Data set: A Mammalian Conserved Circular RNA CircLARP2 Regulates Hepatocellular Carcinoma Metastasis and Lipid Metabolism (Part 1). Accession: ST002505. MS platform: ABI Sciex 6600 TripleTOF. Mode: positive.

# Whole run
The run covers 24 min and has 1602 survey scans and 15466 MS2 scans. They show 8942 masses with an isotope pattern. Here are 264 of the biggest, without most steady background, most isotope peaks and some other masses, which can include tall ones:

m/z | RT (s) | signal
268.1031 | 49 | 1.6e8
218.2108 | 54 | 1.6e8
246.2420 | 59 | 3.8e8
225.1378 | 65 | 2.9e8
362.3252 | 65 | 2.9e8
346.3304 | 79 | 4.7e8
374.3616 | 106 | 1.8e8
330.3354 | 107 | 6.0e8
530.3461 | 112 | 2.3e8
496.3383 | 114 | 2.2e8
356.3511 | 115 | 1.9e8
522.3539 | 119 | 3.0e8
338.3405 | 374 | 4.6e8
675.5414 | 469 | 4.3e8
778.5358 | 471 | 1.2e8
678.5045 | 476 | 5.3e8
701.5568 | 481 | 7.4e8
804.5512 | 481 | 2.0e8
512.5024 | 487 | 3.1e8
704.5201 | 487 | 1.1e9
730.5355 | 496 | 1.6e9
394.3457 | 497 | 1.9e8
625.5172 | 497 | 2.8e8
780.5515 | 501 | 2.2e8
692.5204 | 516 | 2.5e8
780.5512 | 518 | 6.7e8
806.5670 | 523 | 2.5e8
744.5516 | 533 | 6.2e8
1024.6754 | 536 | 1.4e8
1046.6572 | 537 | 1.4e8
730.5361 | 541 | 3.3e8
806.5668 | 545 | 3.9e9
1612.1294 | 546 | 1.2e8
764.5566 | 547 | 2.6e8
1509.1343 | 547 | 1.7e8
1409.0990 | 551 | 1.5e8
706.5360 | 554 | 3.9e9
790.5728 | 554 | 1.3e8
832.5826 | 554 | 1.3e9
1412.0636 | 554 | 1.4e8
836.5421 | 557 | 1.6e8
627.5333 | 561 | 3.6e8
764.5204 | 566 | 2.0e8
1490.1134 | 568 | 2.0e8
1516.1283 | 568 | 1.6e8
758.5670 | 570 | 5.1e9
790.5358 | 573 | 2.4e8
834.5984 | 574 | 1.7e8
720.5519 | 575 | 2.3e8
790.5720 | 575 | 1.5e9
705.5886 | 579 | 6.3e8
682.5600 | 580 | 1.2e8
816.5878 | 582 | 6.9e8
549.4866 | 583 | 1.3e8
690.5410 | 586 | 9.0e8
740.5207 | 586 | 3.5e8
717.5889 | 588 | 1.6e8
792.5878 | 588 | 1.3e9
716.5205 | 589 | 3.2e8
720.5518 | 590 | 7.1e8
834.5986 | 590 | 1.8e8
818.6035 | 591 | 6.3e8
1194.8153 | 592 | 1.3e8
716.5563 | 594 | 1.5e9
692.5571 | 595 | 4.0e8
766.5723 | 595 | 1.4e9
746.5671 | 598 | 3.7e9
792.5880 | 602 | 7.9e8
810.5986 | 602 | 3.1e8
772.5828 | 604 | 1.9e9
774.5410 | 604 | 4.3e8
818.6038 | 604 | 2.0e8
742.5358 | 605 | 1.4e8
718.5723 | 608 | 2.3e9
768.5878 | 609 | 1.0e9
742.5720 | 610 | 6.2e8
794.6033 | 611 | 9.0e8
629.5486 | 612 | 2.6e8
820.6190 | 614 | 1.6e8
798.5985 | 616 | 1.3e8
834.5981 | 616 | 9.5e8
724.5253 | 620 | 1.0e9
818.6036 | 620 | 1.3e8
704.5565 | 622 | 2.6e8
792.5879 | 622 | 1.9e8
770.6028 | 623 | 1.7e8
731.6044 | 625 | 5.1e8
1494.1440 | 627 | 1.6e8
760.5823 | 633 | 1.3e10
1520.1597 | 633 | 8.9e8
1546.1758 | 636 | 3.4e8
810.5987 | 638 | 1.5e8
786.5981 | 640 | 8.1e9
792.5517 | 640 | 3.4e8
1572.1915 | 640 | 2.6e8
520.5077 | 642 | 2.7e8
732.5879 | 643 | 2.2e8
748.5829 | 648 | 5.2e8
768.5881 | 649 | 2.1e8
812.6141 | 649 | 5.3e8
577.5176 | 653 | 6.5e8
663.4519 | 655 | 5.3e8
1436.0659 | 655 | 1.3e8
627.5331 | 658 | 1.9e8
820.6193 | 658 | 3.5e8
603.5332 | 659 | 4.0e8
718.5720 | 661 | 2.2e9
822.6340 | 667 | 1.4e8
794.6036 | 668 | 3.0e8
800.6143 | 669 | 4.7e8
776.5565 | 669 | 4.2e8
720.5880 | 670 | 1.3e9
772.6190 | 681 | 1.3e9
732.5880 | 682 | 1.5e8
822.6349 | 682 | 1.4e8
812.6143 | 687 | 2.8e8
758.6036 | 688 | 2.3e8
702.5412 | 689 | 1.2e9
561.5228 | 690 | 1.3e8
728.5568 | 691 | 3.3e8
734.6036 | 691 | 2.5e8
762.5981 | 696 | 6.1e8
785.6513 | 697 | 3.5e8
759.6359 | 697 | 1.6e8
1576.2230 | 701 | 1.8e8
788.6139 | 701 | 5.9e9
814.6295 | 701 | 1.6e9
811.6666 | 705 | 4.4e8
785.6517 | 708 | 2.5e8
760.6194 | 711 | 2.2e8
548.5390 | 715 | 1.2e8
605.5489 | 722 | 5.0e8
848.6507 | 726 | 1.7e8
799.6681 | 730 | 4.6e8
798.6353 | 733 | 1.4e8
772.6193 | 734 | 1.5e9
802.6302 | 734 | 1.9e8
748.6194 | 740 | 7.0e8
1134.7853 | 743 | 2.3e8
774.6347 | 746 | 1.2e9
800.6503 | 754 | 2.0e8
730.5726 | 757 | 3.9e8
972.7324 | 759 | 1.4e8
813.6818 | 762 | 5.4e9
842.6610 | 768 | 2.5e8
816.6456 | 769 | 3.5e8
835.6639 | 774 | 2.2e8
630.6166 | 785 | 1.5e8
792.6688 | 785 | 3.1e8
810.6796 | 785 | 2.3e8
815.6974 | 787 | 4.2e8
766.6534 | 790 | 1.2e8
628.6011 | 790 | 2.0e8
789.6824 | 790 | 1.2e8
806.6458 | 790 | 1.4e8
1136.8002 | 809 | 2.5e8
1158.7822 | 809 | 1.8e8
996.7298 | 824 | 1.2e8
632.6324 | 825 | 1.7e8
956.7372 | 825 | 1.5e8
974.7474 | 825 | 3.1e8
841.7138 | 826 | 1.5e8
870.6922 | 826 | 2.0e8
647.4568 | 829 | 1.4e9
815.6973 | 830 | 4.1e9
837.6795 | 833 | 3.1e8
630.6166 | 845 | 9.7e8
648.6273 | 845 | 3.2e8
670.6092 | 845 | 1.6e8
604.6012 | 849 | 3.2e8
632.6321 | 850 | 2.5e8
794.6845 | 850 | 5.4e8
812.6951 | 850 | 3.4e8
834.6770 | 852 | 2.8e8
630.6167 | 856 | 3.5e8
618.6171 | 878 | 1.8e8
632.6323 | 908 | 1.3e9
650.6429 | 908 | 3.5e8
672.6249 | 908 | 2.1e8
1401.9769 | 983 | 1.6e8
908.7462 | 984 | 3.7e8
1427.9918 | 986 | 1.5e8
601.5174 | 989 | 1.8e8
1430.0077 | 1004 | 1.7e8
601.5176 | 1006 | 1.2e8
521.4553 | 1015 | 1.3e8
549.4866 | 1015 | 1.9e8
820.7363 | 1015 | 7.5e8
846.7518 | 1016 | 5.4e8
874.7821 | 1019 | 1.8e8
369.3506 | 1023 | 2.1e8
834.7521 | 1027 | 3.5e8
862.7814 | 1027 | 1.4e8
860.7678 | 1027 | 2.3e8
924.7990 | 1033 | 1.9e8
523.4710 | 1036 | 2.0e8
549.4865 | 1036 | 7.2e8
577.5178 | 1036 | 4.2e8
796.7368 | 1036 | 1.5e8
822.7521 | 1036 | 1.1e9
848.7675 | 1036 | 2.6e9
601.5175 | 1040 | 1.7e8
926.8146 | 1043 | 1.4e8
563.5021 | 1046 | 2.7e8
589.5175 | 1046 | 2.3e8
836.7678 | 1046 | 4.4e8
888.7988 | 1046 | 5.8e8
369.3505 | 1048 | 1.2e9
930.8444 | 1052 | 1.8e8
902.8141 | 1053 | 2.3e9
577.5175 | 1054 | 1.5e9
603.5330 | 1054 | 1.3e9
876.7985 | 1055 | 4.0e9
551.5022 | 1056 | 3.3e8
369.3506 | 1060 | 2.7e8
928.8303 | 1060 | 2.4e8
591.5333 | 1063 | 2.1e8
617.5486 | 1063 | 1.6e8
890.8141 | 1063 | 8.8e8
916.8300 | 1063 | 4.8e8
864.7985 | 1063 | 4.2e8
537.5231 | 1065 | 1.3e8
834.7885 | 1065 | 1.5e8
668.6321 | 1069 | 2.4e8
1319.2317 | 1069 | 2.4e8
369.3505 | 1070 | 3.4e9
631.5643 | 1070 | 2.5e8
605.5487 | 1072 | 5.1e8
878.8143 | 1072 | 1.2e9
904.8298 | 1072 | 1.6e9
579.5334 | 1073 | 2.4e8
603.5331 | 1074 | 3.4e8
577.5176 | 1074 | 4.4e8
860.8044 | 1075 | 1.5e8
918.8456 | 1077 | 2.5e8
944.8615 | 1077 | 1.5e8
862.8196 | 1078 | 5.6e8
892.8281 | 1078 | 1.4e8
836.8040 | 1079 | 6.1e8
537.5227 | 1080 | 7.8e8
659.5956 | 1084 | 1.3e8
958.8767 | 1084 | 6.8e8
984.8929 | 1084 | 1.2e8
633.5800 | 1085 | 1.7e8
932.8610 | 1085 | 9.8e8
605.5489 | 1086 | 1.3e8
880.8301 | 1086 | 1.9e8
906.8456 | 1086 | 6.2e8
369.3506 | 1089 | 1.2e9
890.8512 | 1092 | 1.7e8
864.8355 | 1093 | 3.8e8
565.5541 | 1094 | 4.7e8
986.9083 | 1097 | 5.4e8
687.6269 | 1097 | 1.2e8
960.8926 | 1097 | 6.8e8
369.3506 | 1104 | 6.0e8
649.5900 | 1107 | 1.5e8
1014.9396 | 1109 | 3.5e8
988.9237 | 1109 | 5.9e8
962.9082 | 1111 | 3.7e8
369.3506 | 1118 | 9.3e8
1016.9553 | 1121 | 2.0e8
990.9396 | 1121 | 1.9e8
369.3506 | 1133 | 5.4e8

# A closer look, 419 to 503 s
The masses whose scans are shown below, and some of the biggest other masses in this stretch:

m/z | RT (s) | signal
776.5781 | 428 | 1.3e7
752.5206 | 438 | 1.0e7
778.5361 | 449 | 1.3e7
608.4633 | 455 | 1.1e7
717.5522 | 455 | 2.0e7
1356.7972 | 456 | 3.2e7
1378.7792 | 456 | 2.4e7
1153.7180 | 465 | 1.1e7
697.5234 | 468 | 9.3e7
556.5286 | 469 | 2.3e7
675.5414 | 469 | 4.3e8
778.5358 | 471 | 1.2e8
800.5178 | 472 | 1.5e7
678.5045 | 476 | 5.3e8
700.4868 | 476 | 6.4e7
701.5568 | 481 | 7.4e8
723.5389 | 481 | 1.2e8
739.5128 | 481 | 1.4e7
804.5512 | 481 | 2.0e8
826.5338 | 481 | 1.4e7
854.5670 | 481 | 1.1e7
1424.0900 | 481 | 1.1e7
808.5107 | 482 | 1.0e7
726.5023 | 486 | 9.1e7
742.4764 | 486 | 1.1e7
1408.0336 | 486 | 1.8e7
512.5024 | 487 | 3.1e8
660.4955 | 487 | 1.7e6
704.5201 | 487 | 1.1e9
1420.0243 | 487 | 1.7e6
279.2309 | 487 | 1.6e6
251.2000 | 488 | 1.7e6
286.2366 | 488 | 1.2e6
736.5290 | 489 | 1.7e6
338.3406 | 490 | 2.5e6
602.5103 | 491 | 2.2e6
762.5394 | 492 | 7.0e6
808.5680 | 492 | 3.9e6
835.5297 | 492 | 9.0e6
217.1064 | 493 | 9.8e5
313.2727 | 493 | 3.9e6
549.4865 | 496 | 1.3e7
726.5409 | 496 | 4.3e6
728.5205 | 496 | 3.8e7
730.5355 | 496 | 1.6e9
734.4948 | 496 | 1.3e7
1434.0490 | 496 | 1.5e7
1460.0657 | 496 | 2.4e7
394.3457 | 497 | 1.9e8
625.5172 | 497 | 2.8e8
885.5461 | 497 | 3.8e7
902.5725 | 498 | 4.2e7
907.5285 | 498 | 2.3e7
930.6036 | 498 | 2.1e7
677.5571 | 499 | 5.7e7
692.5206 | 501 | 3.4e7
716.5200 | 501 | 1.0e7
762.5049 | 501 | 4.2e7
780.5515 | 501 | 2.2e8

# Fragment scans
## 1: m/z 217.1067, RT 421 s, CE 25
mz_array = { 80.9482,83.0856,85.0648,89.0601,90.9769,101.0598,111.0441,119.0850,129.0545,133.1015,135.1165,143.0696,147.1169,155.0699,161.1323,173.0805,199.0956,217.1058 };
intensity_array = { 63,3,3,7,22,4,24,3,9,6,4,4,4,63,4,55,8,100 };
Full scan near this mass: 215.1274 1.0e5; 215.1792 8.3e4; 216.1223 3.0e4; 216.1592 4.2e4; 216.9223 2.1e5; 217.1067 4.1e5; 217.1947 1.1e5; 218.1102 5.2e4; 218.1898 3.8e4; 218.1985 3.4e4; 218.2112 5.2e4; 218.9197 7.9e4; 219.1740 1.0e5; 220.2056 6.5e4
Ion C10H17O5+, likely [M+H]+ of C10H16O5; structure open.
Chance of each structure:
  0.29 Lactone G (AA-DEG), O=C1CCCCC(=O)OCCOCCO1 as [M+H]+
  0.05 bis(2-hydroxyethyl) hexanedioate, O=C(CCCCC(=O)OCCO)OCCO as [M+H-H2O]+
  0.66 something else
Fragment ions:
  83.0856: C6H11+
  85.0648: C5H9O+
  89.0601: C4H9O2+
  101.0598: C5H9O2+
  111.0441: C6H7O2+
  119.0850: C9H11+
  129.0545: C6H9O3+ loss of C4H8O2
  143.0696: C7H11O3+ loss of C3H6O2
  155.0699: C8H11O3+ loss of C2H6O2
  173.0805: C8H13O4+ loss of C2H4O
  199.0956: C10H15O4+ loss of H2O
  217.1058: precursor

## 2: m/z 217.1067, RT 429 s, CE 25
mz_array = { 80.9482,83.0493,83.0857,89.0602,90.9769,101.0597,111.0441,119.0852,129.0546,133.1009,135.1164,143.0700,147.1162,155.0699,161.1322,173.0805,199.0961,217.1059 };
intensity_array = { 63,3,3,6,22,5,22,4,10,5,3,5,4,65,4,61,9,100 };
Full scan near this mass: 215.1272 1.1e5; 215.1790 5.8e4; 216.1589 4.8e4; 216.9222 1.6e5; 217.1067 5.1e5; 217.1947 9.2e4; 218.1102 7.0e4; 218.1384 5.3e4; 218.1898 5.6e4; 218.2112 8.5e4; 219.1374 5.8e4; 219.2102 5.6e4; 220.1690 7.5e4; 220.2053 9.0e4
Ion C10H17O5+, likely [M+H]+ of C10H16O5; structure open.
Chance of each structure:
  0.29 Lactone G (AA-DEG), O=C1CCCCC(=O)OCCOCCO1 as [M+H]+
  0.05 bis(2-hydroxyethyl) hexanedioate, O=C(CCCCC(=O)OCCO)OCCO as [M+H-H2O]+
  0.66 something else
Fragment ions:
  83.0493: C5H7O+
  83.0857: C6H11+
  89.0602: C4H9O2+
  101.0597: C5H9O2+
  111.0441: C6H7O2+
  119.0852: C9H11+
  129.0546: C6H9O3+ loss of C4H8O2
  143.0700: C7H11O3+ loss of C3H6O2
  155.0699: C8H11O3+ loss of C2H6O2
  173.0805: C8H13O4+ loss of C2H4O
  199.0961: C10H15O4+ loss of H2O
  217.1059: precursor

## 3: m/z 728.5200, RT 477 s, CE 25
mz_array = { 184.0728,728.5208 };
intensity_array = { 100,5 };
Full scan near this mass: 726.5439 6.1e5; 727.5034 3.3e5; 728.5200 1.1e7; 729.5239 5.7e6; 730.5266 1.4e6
[M+H]+ of PC 32:3, C40H74NO8P.
Fragment ions:
  184.0728: C5H15NO4P+
  728.5208: precursor

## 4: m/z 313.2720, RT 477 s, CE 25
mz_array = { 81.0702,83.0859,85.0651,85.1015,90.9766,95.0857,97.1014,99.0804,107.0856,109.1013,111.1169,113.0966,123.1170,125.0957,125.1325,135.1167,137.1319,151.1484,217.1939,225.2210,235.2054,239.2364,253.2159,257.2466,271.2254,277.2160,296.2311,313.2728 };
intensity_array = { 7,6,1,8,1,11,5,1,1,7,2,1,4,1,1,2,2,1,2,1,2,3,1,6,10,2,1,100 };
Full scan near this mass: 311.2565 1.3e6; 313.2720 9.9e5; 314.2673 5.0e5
The ion is C19H37O3+. May be an in-source fragment.
Fragment ions:
  81.0702: C6H9+
  83.0859: C6H11+
  85.0651: C5H9O+
  85.1015: C6H13+
  95.0857: C7H11+
  97.1014: C7H13+
  99.0804: C6H11O+
  107.0856: C8H11+
  109.1013: C8H13+
  111.1169: C8H15+
  113.0966: C7H13O+
  123.1170: C9H15+
  125.0957: C8H13O+
  125.1325: C9H17+
  135.1167: C10H15+
  137.1319: C10H17+
  151.1484: C11H19+
  225.2210: C15H29O+ loss of C4H8O2
  235.2054: C16H27O+
  239.2364: C16H31O+ loss of C3H6O2
  253.2159: C16H29O2+ loss of C3H8O
  257.2466: C16H33O2+ loss of C3H4O
  313.2728: precursor

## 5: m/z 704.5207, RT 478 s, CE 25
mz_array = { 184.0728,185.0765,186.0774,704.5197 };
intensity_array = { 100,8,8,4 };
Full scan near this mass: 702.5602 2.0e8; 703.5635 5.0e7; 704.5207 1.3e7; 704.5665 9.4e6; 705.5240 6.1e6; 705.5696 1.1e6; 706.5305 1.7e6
phosphatidylcholine; PC 30:1; C38H74NO8P; [M+H]+.
Fragment ions:
  184.0728: C5H15NO4P+
  704.5197: precursor

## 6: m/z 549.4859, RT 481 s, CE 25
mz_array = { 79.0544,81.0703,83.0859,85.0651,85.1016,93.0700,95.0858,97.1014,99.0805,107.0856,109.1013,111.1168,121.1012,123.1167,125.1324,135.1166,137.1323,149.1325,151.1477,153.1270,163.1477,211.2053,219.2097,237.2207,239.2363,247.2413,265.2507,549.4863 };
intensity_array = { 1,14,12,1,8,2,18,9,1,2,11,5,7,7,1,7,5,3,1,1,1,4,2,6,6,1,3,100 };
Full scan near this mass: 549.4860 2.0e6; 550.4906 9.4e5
The ion is C35H65O4+. Class: Glycerolipids.
Fragment ions:
  79.0544: C6H7+
  81.0703: C6H9+
  83.0859: C6H11+
  85.0651: C5H9O+
  85.1016: C6H13+
  93.0700: C7H9+
  95.0858: C7H11+
  97.1014: C7H13+
  99.0805: C6H11O+
  107.0856: C8H11+
  109.1013: C8H13+
  111.1168: C8H15+
  121.1012: C9H13+
  123.1167: C9H15+
  125.1324: C9H17+
  135.1166: C10H15+
  137.1323: C10H17+
  149.1325: C11H17+
  151.1477: C11H19+
  153.1270: C10H17O+
  163.1477: C12H19+
  211.2053: C14H27O+
  237.2207: C16H29O+
  239.2363: C16H31O+
  247.2413: C18H31+
  549.4863: precursor

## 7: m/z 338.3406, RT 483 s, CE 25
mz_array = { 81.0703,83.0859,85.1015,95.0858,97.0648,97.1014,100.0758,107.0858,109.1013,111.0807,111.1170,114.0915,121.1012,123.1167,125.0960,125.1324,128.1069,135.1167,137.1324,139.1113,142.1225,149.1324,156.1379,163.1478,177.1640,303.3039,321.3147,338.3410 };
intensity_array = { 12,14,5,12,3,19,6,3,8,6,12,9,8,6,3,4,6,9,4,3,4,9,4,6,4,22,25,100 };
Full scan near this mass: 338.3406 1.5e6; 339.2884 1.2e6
Ion C22H44NO+, likely [M+H]+ of C22H43NO; structure open. Class: Fatty Acyls.
Fragment ions:
  81.0703: C6H9+
  83.0859: C6H11+
  85.1015: C6H13+
  95.0858: C7H11+
  97.0648: C6H9O+
  97.1014: C7H13+
  100.0758: C5H10NO+
  107.0858: C8H11+
  109.1013: C8H13+
  111.0807: C7H11O+
  111.1170: C8H15+
  114.0915: C6H12NO+
  121.1012: C9H13+
  123.1167: C9H15+
  125.0960: C8H13O+
  125.1324: C9H17+
  128.1069: C7H14NO+
  135.1167: C10H15+
  137.1324: C10H17+
  139.1113: C9H15O+
  142.1225: C8H16NO+
  149.1324: C11H17+
  156.1379: C9H18NO+
  163.1478: C12H19+
  177.1640: C13H21+
  303.3039: C22H39+ loss of H2O + NH3
  321.3147: C22H41O+ loss of NH3
  338.3410: precursor

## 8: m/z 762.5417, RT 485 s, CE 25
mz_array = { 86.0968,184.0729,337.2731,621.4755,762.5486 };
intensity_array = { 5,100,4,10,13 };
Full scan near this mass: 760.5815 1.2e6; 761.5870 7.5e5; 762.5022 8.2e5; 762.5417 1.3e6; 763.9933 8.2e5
Lipid: PC O-36:7 (C44H76NO7P, [M+H]+).
Fragment ions:
  86.0968: C5H12N+
  184.0729: C5H15NO4P+
  337.2731: C21H37O3+
  762.5486: precursor

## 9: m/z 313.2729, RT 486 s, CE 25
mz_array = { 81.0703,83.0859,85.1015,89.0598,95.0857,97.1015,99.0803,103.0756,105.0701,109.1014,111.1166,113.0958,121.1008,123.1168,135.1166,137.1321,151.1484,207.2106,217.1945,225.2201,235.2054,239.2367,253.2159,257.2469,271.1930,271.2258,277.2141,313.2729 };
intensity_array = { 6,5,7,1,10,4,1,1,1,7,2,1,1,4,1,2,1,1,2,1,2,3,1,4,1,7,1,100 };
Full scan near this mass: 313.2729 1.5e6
The ion is C19H37O3+. May be an in-source fragment.
Fragment ions:
  81.0703: C6H9+
  83.0859: C6H11+
  85.1015: C6H13+
  95.0857: C7H11+
  97.1015: C7H13+
  99.0803: C6H11O+
  103.0756: C5H11O2+
  105.0701: C8H9+
  109.1014: C8H13+
  111.1166: C8H15+
  113.0958: C7H13O+
  121.1008: C9H13+
  123.1168: C9H15+
  135.1166: C10H15+
  137.1321: C10H17+
  151.1484: C11H19+
  207.2106: C15H27+
  217.1945: C16H25+
  235.2054: C16H27O+
  239.2367: C16H31O+ loss of C3H6O2
  253.2159: C16H29O2+ loss of C3H8O
  257.2469: C16H33O2+ loss of C3H4O
  313.2729: precursor

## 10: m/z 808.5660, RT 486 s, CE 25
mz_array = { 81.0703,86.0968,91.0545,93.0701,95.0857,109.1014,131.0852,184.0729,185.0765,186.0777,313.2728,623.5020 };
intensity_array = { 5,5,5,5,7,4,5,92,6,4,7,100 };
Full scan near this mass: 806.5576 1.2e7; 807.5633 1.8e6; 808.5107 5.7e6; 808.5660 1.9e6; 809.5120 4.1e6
Ion C42H83NO11P+, likely [M+H]+ of C42H82NO11P; structure open. Class: Glycerophospholipids. A better scan would help confirm this. The spectrum may be mixed.
Fragment ions:
  81.0703: C6H9+
  86.0968: C5H12N+
  91.0545: C7H7+
  93.0701: C7H9+
  95.0857: C7H11+
  109.1014: C8H13+
  131.0852: C10H11+
  184.0729: C5H15NO4P+

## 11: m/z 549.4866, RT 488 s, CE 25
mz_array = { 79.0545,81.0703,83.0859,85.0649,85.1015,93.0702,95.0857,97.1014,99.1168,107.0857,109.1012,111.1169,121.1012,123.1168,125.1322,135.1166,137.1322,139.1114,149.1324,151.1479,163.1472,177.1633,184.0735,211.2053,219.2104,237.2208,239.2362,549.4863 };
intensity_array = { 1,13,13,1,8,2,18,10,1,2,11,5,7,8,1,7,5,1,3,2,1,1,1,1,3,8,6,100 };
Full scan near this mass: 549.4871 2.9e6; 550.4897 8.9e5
The ion is C35H65O4+. Class: Glycerolipids.
Fragment ions:
  79.0545: C6H7+
  81.0703: C6H9+
  83.0859: C6H11+
  85.0649: C5H9O+
  85.1015: C6H13+
  93.0702: C7H9+
  95.0857: C7H11+
  97.1014: C7H13+
  99.1168: C7H15+
  107.0857: C8H11+
  109.1012: C8H13+
  111.1169: C8H15+
  121.1012: C9H13+
  123.1168: C9H15+
  125.1322: C9H17+
  135.1166: C10H15+
  137.1322: C10H17+
  139.1114: C9H15O+
  149.1324: C11H17+
  151.1479: C11H19+
  163.1472: C12H19+
  177.1633: C13H21+
  211.2053: C14H27O+
  219.2104: C16H27+
  237.2208: C16H29O+
  239.2362: C16H31O+
  549.4863: precursor

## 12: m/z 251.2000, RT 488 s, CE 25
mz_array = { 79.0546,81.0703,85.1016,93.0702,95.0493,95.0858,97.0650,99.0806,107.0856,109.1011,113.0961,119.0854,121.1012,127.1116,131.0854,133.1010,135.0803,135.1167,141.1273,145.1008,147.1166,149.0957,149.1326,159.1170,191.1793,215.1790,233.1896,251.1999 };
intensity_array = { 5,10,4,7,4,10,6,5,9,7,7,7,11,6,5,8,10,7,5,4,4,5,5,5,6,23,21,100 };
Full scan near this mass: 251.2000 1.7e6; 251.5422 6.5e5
The ion is C16H27O2+.
Fragment ions:
  79.0546: C6H7+
  81.0703: C6H9+
  85.1016: C6H13+
  93.0702: C7H9+
  95.0493: C6H7O+
  95.0858: C7H11+
  97.0650: C6H9O+
  99.0806: C6H11O+
  107.0856: C8H11+
  109.1011: C8H13+
  113.0961: C7H13O+
  119.0854: C9H11+
  121.1012: C9H13+
  127.1116: C8H15O+
  131.0854: C10H11+
  133.1010: C10H13+
  135.0803: C9H11O+
  135.1167: C10H15+
  141.1273: C9H17O+
  147.1166: C11H15+
  149.0957: C10H13O+
  149.1326: C11H17+
  191.1793: C14H23+ loss of C2H4O2
  215.1790: C16H23+ loss of 2 H2O
  233.1896: C16H25O+ loss of H2O
  251.1999: precursor

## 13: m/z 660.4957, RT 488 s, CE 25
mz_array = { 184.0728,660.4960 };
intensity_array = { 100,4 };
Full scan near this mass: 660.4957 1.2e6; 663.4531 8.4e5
Tentatively the lipid PC 28:0 (C36H72NO8P, [M+H-H2O]+). Another ion of the same compound would help confirm this.
Fragment ions:
  184.0728: C5H15NO4P+
  660.4960: precursor

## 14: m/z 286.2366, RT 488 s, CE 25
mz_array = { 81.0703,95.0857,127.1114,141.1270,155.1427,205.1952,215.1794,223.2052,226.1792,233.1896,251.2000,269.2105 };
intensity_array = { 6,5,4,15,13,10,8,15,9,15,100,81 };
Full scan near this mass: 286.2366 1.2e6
Ion C16H32NO3+, likely [M+NH4]+ of C16H28O3; structure open.
Fragment ions:
  81.0703: C6H9+
  95.0857: C7H11+
  127.1114: C8H15O+
  141.1270: C9H17O+
  155.1427: C10H19O+
  205.1952: C15H25+
  215.1794: C16H23+
  223.2052: C15H27O+ loss of CH5NO2
  233.1896: C16H25O+ loss of 2 H2O + NH3
  251.2000: C16H27O2+ loss of H2O + NH3
  269.2105: C16H29O3+ loss of NH3

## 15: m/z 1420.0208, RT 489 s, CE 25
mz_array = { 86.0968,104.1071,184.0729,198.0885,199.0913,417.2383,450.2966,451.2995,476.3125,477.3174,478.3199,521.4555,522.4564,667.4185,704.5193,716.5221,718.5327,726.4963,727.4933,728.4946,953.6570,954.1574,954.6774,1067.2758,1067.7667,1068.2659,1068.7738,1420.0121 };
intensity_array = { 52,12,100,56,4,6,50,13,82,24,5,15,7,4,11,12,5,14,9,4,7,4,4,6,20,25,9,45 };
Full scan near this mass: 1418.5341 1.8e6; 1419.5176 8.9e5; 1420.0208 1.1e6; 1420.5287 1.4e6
Low-mass fragments fit 104.1071 C5H14NO+, 86.0968 C5H12N+. Formula: undetermined. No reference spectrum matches.

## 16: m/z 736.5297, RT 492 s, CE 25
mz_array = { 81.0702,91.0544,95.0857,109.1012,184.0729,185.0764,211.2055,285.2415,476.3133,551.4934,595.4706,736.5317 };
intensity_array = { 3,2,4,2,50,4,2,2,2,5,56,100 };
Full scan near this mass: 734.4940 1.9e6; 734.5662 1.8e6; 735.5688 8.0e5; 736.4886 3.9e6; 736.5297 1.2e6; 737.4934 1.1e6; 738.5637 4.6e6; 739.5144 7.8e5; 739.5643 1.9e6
Low-mass fragments fit 95.0857 C7H11+, 81.0702 C6H9+. Formula: undetermined. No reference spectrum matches. The spectrum may be mixed.

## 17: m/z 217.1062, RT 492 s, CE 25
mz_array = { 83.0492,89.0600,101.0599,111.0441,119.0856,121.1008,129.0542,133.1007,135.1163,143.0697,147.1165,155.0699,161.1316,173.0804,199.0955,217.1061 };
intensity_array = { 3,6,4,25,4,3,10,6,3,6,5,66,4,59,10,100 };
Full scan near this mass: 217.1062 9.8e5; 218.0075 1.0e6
Ion C10H17O5+, likely [M+H]+ of C10H16O5; structure open.
Chance of each structure:
  0.29 Lactone G (AA-DEG), O=C1CCCCC(=O)OCCOCCO1 as [M+H]+
  0.05 bis(2-hydroxyethyl) hexanedioate, O=C(CCCCC(=O)OCCO)OCCO as [M+H-H2O]+
  0.66 something else
Fragment ions:
  83.0492: C5H7O+
  89.0600: C4H9O2+
  101.0599: C5H9O2+
  111.0441: C6H7O2+
  119.0856: C9H11+
  121.1008: C9H13+ loss of CH4O5
  129.0542: C6H9O3+ loss of C4H8O2
  143.0697: C7H11O3+ loss of C3H6O2
  155.0699: C8H11O3+ loss of C2H6O2
  173.0804: C8H13O4+ loss of C2H4O
  217.1061: precursor

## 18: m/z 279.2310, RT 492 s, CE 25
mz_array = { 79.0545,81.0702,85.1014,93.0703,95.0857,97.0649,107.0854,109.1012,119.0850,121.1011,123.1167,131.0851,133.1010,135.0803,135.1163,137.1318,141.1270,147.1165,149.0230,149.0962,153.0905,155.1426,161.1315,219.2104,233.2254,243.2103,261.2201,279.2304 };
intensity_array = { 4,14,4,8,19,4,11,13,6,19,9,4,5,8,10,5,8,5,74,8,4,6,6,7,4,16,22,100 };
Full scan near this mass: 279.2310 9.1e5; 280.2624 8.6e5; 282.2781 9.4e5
The ion is C18H31O2+. Class: Fatty Acyls.
Fragment ions:
  79.0545: C6H7+
  81.0702: C6H9+
  85.1014: C6H13+
  93.0703: C7H9+
  95.0857: C7H11+
  97.0649: C6H9O+
  107.0854: C8H11+
  109.1012: C8H13+
  119.0850: C9H11+
  121.1011: C9H13+
  123.1167: C9H15+
  131.0851: C10H11+
  133.1010: C10H13+
  135.0803: C9H11O+
  135.1163: C10H15+
  137.1318: C10H17+
  141.1270: C9H17O+
  147.1165: C11H15+
  149.0962: C10H13O+
  153.0905: C9H13O2+
  155.1426: C10H19O+
  219.2104: C16H27+ loss of C2H4O2
  243.2103: C18H27+ loss of 2 H2O
  279.2304: precursor

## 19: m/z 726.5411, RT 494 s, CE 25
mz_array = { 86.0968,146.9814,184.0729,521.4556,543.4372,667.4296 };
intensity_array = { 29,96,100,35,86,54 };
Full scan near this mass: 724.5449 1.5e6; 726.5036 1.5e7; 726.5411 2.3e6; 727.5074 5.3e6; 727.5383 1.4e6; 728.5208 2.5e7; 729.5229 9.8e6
Tentative composition C41H77NO7P+. The spectrum may be mixed.

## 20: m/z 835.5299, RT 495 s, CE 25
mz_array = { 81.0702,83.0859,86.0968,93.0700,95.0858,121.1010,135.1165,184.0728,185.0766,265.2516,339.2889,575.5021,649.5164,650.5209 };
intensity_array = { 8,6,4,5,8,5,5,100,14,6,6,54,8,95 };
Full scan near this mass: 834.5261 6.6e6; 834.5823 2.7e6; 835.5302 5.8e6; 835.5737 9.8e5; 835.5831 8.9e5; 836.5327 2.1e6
Low-mass fragments fit 135.1165 C10H15+, 95.0858 C7H11+, 93.0700 C7H9+, 83.0859 C6H11+, 81.0702 C6H9+. Formula: undetermined. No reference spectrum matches.

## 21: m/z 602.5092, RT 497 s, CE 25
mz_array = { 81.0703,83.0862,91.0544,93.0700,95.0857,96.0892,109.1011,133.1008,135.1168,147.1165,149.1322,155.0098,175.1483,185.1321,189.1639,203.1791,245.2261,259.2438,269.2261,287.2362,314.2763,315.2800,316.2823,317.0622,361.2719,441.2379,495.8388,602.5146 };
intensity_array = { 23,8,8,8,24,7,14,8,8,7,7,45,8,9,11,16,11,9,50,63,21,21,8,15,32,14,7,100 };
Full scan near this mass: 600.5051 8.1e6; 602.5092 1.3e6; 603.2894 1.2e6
Low-mass fragments fit 149.1322 C11H17+, 147.1165 C11H15+, 135.1168 C10H15+, 133.1008 C10H13+, 109.1011 C8H13+, 95.0857 C7H11+, 93.0700 C7H9+, 91.0544 C7H7+, 81.0703 C6H9+. Formula: undetermined. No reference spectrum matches.

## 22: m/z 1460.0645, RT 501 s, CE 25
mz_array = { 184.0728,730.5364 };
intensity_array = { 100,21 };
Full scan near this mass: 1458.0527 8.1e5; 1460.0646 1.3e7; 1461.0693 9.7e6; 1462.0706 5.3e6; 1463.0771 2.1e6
Likely the lipid PC 32:2 (C40H76NO8P, [2M+H]+). Another ion of the same compound would help confirm this.
Fragment ions:
  184.0728: C5H15NO4P+

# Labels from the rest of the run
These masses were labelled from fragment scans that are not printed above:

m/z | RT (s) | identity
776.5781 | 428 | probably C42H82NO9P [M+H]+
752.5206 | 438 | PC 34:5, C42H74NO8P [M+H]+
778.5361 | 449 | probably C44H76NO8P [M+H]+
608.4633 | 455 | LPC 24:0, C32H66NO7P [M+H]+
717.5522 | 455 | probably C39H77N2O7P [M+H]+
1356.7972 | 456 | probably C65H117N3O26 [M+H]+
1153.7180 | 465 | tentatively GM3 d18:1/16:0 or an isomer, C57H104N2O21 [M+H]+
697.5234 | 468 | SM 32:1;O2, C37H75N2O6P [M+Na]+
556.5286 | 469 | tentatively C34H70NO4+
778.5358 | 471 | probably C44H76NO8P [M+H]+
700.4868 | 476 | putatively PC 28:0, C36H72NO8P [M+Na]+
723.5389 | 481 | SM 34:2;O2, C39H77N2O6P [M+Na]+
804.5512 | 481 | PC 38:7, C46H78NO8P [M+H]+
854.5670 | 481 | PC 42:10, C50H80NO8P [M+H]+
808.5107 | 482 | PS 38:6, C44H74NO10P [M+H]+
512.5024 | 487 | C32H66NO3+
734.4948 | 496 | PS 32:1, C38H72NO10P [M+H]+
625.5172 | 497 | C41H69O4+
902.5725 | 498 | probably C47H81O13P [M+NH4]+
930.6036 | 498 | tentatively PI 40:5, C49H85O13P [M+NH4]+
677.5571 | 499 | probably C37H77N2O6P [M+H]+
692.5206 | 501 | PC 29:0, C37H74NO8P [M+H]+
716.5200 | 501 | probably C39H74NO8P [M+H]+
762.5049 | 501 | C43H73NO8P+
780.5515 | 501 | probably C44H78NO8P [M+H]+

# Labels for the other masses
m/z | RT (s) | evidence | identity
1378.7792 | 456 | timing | probably [M+Na]+ of the molecule that gives 1356.7972 (C65H117N3O26)
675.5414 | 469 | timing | probably [M+H]+ of the molecule that gives 697.5234 (SM 32:1;O2)
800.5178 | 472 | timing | probably [M+Na]+ of the molecule that gives 778.5358 (C44H76NO8P)
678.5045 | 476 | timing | probably [M+H]+ of the molecule that gives 700.4868 (putatively PC 28:0)
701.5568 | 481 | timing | probably [M+H]+ of the molecule that gives 723.5389 (SM 34:2;O2)
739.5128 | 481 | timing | probably [M+K]+ of the molecule that gives 723.5389 (SM 34:2;O2)
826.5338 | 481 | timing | probably [M+Na]+ of the molecule that gives 804.5512 (PC 38:7)
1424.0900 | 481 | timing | probably [2M+Na]+ of the molecule that gives 723.5389 (SM 34:2;O2)
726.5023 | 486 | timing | probably [M+Na]+ of the molecule that gives 704.5201 (PC 30:1)
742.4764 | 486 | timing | probably [M+K]+ of the molecule that gives 704.5201 (PC 30:1)
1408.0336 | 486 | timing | probably [2M+H]+ of the molecule that gives 704.5201 (PC 30:1)
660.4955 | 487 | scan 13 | tentatively PC 28:0, C36H72NO8P [M+H-H2O]+
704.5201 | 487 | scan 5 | PC 30:1, C38H74NO8P [M+H]+
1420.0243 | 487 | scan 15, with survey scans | probably an isotope peak of 1419.5219
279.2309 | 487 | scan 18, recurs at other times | C18H31O2+ (perhaps background, or a peak's tail)
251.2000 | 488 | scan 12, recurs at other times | C16H27O2+ (perhaps background, or a peak's tail)
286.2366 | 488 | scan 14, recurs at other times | probably C16H28O3 [M+NH4]+ (perhaps background, or a peak's tail)
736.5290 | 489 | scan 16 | unassigned
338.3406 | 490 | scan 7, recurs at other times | probably C22H43NO [M+H]+ (perhaps background, or a peak's tail)
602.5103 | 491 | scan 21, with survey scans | probably an isotope peak of 599.5016
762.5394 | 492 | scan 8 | PC O-36:7, C44H76NO7P [M+H]+
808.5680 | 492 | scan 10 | probably C42H82NO11P [M+H]+ (the spectrum may be mixed)
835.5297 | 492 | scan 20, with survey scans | probably an isotope peak of 834.5260
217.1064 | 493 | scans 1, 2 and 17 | probably C10H16O5 [M+H]+
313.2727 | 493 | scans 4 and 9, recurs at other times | probably C19H37O3+ (perhaps background, or a peak's tail)
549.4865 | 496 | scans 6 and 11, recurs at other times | C35H65O4+ (perhaps background, or a peak's tail)
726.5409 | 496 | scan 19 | tentatively C41H77NO7P+ (the spectrum may be mixed)
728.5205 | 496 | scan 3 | PC 32:3, C40H74NO8P [M+H]+
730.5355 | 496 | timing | probably [M+H]+ of the molecule that gives 1460.0657 (likely PC 32:2)
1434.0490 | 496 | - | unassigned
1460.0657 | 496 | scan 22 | likely PC 32:2, C40H76NO8P [2M+H]+
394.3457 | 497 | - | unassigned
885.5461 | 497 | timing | probably [M+H]+ of the molecule that gives 902.5725 (C47H81O13P)
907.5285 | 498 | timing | probably [M+Na]+ of the molecule that gives 902.5725 (C47H81O13P)

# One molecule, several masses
- At 456 s, 2 masses probably come from one molecule, C65H117N3O26: 1356.7972 [M+H]+ and 1378.7792 [M+Na]+.
- At 468 s, 2 masses probably come from one molecule, SM 32:1;O2 (C37H75N2O6P): 697.5234 [M+Na]+ and 675.5414 [M+H]+.
- At 471 s, 2 masses probably come from one molecule, C44H76NO8P: 778.5358 [M+H]+ and 800.5178 [M+Na]+.
- At 476 s, 2 masses probably come from one molecule, putatively PC 28:0 (C36H72NO8P): 700.4868 [M+Na]+ and 678.5045 [M+H]+.
- At 481 s, 2 masses probably come from one molecule, PC 38:7 (C46H78NO8P): 804.5512 [M+H]+ and 826.5338 [M+Na]+.
- At 481 s, 4 masses probably come from one molecule, SM 34:2;O2 (C39H77N2O6P): 723.5389 [M+Na]+, 701.5568 [M+H]+, 739.5128 [M+K]+ and 1424.0900 [2M+Na]+.
- At 487 s, 4 masses probably come from one molecule, PC 30:1 (C38H74NO8P): 704.5201 [M+H]+, 726.5023 [M+Na]+, 742.4764 [M+K]+ and 1408.0336 [2M+H]+.
- At 496 s, 2 masses probably come from one molecule, likely PC 32:2 (C40H76NO8P): 1460.0657 [2M+H]+ and 730.5355 [M+H]+.
- At 498 s, 3 masses probably come from one molecule, C47H81O13P: 902.5725 [M+NH4]+, 885.5461 [M+H]+ and 907.5285 [M+Na]+.